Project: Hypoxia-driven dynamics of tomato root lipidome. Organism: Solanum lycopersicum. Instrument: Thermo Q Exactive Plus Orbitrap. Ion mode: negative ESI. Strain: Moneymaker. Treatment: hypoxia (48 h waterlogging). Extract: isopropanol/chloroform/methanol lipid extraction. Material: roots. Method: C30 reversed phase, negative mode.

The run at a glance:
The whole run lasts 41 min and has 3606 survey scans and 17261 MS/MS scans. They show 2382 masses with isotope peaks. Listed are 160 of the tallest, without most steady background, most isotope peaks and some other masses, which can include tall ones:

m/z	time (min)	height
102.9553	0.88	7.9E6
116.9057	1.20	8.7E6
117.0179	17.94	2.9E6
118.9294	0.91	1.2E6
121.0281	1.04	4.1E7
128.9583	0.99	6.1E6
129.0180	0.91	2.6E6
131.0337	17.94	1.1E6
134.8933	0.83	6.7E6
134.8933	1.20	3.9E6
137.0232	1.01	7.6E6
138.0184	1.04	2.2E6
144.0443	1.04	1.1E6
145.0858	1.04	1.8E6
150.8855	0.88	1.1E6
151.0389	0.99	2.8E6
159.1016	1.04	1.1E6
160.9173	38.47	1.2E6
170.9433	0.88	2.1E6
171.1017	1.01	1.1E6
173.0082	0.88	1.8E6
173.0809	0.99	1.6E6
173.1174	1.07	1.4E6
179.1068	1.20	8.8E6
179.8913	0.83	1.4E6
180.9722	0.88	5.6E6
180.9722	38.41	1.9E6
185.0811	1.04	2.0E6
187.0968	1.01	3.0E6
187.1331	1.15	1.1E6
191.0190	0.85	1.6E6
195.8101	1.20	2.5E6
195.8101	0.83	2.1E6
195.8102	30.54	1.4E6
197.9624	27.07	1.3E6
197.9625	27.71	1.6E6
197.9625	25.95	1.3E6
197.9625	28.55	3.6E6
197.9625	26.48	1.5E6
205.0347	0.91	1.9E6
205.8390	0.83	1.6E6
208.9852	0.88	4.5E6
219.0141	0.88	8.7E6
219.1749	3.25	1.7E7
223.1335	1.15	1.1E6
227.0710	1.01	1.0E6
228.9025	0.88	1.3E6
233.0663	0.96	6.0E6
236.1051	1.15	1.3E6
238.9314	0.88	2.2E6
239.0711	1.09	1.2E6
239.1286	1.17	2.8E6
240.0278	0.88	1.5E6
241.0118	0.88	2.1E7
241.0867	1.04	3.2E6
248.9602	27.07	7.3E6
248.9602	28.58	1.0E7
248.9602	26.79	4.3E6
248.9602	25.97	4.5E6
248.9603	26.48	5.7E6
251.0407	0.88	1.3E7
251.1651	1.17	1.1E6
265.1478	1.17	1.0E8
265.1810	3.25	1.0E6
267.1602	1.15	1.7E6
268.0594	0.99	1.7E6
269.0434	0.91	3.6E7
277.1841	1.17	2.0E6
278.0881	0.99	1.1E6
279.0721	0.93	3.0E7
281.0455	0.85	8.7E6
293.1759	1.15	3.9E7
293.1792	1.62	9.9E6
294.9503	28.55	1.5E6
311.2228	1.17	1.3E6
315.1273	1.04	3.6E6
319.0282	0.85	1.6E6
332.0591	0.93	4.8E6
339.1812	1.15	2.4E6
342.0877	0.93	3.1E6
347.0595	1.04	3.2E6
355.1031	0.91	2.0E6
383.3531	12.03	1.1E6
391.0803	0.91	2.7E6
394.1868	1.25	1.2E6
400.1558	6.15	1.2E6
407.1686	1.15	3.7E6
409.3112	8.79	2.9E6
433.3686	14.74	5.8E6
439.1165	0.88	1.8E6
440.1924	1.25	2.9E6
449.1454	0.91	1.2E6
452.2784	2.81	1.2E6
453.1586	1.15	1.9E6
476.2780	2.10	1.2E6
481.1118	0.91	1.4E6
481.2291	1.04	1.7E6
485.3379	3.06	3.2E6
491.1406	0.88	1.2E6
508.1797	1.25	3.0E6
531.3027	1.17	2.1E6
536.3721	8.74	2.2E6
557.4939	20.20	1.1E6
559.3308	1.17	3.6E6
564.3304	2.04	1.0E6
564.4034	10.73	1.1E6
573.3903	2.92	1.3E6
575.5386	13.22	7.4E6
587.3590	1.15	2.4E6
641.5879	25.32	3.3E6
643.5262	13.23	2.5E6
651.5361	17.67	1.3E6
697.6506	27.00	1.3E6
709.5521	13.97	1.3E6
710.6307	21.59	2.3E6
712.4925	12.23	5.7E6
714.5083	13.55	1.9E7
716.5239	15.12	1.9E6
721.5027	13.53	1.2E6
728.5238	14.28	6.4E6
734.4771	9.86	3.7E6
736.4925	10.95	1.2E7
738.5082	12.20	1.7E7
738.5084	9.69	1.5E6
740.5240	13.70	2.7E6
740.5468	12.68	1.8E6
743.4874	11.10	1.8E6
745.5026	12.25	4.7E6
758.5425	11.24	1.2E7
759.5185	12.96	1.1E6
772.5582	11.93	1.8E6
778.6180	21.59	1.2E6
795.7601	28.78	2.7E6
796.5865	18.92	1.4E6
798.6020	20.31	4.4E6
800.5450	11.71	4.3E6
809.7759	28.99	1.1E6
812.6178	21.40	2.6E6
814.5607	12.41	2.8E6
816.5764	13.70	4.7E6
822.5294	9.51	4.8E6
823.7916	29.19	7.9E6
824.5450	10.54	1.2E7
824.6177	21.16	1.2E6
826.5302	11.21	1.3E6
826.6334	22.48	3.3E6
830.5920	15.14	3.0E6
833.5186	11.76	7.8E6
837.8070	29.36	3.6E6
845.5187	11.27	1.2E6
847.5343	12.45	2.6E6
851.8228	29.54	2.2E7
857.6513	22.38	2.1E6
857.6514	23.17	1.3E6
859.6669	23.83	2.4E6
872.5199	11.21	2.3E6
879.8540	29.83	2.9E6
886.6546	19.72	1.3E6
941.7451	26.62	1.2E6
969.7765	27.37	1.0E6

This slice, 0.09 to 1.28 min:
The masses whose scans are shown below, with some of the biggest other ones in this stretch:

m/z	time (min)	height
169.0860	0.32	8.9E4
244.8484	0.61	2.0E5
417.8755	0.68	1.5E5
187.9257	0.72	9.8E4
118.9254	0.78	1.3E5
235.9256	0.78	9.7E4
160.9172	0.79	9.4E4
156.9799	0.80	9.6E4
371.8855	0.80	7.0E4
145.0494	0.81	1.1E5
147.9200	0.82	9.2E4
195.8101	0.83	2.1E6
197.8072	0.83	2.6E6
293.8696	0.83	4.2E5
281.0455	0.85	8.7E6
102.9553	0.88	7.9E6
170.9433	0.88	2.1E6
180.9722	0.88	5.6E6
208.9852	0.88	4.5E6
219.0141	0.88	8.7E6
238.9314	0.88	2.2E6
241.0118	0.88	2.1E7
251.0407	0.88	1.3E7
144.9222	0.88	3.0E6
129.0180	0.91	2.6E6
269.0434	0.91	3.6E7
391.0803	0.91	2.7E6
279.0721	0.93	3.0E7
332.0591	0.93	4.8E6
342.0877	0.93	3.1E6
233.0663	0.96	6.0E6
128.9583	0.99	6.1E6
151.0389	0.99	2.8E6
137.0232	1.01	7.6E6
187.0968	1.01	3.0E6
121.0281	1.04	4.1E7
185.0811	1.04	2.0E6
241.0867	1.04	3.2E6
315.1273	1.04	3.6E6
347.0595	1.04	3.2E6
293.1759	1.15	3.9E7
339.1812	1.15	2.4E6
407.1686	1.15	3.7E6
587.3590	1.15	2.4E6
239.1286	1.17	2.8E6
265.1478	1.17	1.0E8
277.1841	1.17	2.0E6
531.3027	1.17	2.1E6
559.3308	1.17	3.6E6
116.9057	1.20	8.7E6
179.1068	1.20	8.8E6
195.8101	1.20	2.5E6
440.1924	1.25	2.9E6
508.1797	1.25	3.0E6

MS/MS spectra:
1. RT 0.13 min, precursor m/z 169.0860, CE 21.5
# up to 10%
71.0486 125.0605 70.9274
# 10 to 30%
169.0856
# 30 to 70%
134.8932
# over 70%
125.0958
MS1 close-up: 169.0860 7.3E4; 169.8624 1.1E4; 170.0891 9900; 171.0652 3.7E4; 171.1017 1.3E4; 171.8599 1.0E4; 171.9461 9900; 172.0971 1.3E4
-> Precursor loses CO2 to 125.0958. No confident formula. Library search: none.

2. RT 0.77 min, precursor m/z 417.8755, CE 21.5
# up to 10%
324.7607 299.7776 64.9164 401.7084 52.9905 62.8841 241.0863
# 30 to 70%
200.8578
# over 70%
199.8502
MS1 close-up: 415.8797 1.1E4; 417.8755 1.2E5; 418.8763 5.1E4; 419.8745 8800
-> Likely inorganic or metal-containing ion.

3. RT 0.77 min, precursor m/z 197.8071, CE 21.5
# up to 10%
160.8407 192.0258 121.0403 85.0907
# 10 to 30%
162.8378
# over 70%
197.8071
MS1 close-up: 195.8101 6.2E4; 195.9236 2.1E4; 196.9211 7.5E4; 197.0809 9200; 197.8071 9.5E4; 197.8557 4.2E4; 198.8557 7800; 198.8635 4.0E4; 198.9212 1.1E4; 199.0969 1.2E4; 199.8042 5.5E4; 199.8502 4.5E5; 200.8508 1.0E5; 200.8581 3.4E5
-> Likely inorganic or metal-containing ion. This scan alone may not settle the call.

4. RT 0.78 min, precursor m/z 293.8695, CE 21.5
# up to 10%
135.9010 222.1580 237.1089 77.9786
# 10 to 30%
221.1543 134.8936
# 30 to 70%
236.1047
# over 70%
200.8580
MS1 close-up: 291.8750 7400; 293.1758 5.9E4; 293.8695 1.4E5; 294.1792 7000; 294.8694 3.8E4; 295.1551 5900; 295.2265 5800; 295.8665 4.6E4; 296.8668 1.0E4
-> Likely inorganic or metal-containing ion.

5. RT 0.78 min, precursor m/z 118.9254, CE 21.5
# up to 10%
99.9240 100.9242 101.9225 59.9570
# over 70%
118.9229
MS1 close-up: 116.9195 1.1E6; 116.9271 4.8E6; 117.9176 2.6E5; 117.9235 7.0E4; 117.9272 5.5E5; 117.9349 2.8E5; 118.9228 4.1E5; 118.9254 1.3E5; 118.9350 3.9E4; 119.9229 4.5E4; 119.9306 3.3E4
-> Likely inorganic or metal-containing ion.

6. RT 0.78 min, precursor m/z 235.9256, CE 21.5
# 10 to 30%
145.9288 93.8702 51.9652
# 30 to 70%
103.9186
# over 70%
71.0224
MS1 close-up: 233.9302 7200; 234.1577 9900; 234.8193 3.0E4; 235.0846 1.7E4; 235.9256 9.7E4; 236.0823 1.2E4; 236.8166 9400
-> Likely inorganic or metal-containing ion.

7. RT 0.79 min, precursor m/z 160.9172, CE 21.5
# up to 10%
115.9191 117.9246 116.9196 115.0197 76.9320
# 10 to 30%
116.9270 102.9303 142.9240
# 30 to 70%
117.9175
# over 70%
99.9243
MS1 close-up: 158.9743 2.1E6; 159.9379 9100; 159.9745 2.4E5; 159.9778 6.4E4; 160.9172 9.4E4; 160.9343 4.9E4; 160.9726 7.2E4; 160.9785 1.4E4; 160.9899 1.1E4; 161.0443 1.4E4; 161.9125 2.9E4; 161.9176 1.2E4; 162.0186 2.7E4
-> Likely inorganic or metal-containing ion. The spectrum may be mixed.

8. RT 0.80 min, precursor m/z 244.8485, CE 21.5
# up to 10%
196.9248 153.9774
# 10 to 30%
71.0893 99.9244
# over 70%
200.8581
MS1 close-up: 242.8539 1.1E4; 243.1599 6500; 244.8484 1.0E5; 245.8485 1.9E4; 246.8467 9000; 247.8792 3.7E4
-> Likely inorganic or metal-containing ion. This scan alone may not settle the call.

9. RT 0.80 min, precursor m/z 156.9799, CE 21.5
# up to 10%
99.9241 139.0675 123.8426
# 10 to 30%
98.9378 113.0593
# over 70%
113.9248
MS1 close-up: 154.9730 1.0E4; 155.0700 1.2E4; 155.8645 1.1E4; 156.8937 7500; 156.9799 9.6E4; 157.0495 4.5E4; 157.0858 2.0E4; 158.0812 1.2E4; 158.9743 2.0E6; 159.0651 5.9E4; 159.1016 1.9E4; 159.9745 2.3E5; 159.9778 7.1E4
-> Likely inorganic or metal-containing ion.

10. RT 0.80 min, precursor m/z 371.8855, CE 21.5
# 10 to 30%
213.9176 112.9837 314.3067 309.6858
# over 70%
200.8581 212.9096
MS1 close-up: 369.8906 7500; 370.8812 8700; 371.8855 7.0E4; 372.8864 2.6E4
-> Likely inorganic or metal-containing ion.

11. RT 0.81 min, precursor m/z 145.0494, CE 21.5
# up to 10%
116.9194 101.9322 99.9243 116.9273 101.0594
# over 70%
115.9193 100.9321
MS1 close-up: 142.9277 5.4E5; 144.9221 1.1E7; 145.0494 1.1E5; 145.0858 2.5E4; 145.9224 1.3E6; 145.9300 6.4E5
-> Likely inorganic or metal-containing ion. The spectrum may be mixed.

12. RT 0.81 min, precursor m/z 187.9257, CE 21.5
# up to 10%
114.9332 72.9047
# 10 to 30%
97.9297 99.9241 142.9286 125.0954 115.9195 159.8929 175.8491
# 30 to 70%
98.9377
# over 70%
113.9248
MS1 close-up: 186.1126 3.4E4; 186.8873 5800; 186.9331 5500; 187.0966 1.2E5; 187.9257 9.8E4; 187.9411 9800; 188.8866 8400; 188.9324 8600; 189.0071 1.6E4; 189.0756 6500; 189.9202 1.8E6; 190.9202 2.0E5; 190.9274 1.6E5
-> Likely inorganic or metal-containing ion.

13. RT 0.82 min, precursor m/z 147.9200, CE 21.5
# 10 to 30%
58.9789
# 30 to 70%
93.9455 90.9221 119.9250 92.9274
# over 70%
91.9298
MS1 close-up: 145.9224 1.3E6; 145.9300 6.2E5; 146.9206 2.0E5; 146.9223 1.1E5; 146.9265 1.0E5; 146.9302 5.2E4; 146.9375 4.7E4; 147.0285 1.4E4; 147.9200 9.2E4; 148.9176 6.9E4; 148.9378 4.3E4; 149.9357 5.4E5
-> Likely inorganic or metal-containing ion.

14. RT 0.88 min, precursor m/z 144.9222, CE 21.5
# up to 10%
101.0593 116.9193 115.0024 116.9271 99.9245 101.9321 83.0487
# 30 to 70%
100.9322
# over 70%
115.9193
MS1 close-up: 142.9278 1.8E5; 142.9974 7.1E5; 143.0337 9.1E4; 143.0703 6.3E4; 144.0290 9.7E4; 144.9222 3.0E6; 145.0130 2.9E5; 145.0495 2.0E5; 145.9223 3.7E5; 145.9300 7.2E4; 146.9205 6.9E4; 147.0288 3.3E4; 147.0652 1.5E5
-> Likely inorganic or metal-containing ion.

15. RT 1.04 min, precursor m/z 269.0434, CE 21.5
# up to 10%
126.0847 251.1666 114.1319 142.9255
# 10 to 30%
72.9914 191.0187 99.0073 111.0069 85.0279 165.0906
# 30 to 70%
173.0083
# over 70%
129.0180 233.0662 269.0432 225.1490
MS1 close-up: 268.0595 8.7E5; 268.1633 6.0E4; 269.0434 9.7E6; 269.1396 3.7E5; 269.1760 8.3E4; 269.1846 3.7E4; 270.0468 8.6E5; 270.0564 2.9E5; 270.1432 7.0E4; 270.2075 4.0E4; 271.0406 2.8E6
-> Ion formula probably C9H14ClO7-.

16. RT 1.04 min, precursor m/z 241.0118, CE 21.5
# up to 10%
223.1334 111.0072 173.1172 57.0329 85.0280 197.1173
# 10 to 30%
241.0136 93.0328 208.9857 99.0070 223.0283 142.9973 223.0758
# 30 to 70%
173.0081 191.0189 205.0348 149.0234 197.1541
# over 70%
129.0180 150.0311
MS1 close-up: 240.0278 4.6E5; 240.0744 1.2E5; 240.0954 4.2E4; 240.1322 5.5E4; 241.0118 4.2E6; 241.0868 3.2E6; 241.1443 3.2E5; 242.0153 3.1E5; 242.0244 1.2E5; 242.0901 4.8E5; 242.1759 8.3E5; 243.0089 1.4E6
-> Precursor loses CH4O to 208.9857, HCl to 205.0348. No confident formula. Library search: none.

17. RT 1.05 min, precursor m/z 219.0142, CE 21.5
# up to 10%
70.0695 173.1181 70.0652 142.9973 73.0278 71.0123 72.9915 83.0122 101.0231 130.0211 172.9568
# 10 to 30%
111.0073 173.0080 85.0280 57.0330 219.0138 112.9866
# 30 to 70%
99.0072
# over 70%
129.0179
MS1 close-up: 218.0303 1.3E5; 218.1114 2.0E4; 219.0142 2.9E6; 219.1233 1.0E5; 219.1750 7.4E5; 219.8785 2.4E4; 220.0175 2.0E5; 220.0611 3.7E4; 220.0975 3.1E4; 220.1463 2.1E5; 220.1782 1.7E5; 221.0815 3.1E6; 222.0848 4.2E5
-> Ion formula probably C7H7O8-. Another ion of the same compound would help confirm this.

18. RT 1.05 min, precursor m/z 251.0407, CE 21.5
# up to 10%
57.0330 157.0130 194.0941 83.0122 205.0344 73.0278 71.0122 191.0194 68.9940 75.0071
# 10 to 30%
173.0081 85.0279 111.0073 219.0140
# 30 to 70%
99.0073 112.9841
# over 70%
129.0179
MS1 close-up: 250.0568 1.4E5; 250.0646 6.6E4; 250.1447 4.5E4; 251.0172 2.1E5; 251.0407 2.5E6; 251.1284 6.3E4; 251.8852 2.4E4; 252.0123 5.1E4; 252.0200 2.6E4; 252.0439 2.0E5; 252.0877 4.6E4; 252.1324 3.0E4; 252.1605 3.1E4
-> Ion formula C8H11O9-; adduct and structure open.

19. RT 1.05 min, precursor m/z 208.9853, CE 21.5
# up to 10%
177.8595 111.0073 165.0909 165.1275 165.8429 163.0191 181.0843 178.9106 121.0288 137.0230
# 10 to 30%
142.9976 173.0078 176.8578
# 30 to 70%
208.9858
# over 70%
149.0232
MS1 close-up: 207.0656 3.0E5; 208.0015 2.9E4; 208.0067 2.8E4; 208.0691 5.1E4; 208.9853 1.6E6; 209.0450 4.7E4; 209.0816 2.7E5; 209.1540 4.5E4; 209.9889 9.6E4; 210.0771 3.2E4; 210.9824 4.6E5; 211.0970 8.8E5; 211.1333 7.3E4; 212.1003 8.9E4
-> Elutes with scan 17, and the two masses fit one molecule, C6H6O6, as [M+HCOO]- there and [M+Cl]- here. The ion is then C6H6ClO6-.

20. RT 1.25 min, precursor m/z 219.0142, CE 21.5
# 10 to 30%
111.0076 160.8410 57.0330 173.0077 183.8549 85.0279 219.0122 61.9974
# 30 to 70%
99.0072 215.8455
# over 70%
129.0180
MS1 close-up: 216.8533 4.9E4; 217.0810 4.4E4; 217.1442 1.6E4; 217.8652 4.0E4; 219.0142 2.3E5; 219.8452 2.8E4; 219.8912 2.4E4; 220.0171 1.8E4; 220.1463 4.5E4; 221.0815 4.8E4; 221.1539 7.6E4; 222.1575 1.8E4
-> This mass peaks at the same time as that of scan 18, whose fragments include this mass, so it may be a piece broken off in the ion source. From this scan alone: Ion formula probably C7H7O8-.

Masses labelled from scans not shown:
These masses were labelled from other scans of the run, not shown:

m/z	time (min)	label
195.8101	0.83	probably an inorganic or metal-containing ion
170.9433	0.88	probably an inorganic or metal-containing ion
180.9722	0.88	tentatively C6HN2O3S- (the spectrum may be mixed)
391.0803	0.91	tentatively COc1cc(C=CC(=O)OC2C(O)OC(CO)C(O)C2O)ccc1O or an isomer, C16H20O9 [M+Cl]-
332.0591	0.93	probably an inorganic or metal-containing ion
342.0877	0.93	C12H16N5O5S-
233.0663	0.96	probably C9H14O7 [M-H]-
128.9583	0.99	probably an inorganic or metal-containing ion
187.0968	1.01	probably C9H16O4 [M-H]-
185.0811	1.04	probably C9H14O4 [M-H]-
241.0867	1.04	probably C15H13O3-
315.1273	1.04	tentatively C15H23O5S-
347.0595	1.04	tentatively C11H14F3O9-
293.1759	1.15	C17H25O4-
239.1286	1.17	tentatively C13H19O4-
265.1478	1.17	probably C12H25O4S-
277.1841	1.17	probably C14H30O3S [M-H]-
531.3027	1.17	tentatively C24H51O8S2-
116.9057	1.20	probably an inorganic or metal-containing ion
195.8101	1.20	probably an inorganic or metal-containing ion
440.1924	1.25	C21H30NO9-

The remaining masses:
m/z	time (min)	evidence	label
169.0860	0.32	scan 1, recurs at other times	unlabelled (perhaps background, or a peak's tail)
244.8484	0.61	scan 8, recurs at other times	probably an inorganic or metal-containing ion (perhaps background, or a peak's tail)
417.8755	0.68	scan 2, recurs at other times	probably an inorganic or metal-containing ion (perhaps background, or a peak's tail)
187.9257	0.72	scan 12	probably an inorganic or metal-containing ion
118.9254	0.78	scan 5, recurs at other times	probably an inorganic or metal-containing ion (perhaps background, or a peak's tail)
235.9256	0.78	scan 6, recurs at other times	probably an inorganic or metal-containing ion (perhaps background, or a peak's tail)
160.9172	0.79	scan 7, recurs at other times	probably an inorganic or metal-containing ion (perhaps background, or a peak's tail)
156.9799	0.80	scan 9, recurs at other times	probably an inorganic or metal-containing ion (perhaps background, or a peak's tail)
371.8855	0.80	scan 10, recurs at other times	probably an inorganic or metal-containing ion (perhaps background, or a peak's tail)
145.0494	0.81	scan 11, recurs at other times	probably an inorganic or metal-containing ion (perhaps background, or a peak's tail)
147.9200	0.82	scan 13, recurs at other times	probably an inorganic or metal-containing ion (perhaps background, or a peak's tail)
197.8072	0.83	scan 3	probably an inorganic or metal-containing ion
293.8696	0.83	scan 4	probably an inorganic or metal-containing ion
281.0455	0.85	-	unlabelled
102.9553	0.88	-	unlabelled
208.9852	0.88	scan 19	tentatively C6H6ClO6-
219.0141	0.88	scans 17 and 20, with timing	C7H7O8-, probably an in-source fragment of the molecule that gives 251.0407 (C8H11O9-)
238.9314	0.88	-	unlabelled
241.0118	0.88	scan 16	unlabelled
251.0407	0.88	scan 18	probably C8H11O9-
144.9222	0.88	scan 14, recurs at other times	probably an inorganic or metal-containing ion (perhaps background, or a peak's tail)
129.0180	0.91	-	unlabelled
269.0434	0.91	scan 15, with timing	probably [M+Cl]- of the molecule that gives 233.0663 (C9H14O7)
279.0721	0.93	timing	probably [M+HCOO]- of the molecule that gives 233.0663 (C9H14O7)
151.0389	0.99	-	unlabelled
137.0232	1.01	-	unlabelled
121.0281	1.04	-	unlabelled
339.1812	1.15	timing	probably [M+HCOO]- of the molecule that gives 293.1759 (C17H26O4)
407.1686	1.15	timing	probably [M+CF3COO]- of the molecule that gives 293.1759 (C17H26O4)
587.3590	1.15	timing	probably [2M-H]- of the molecule that gives 293.1759 (C17H26O4)
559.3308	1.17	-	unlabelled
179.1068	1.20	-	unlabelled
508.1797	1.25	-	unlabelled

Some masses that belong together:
- At 0.96 min, 3 masses probably come from one molecule, C9H14O7: 233.0663 [M-H]-, 279.0721 [M+HCOO]- and 269.0434 [M+Cl]-.
- At 1.15 min, 4 masses probably come from one molecule, C17H26O4: 293.1759 [M-H]-, 339.1812 [M+HCOO]-, 407.1686 [M+CF3COO]- and 587.3590 [2M-H]-.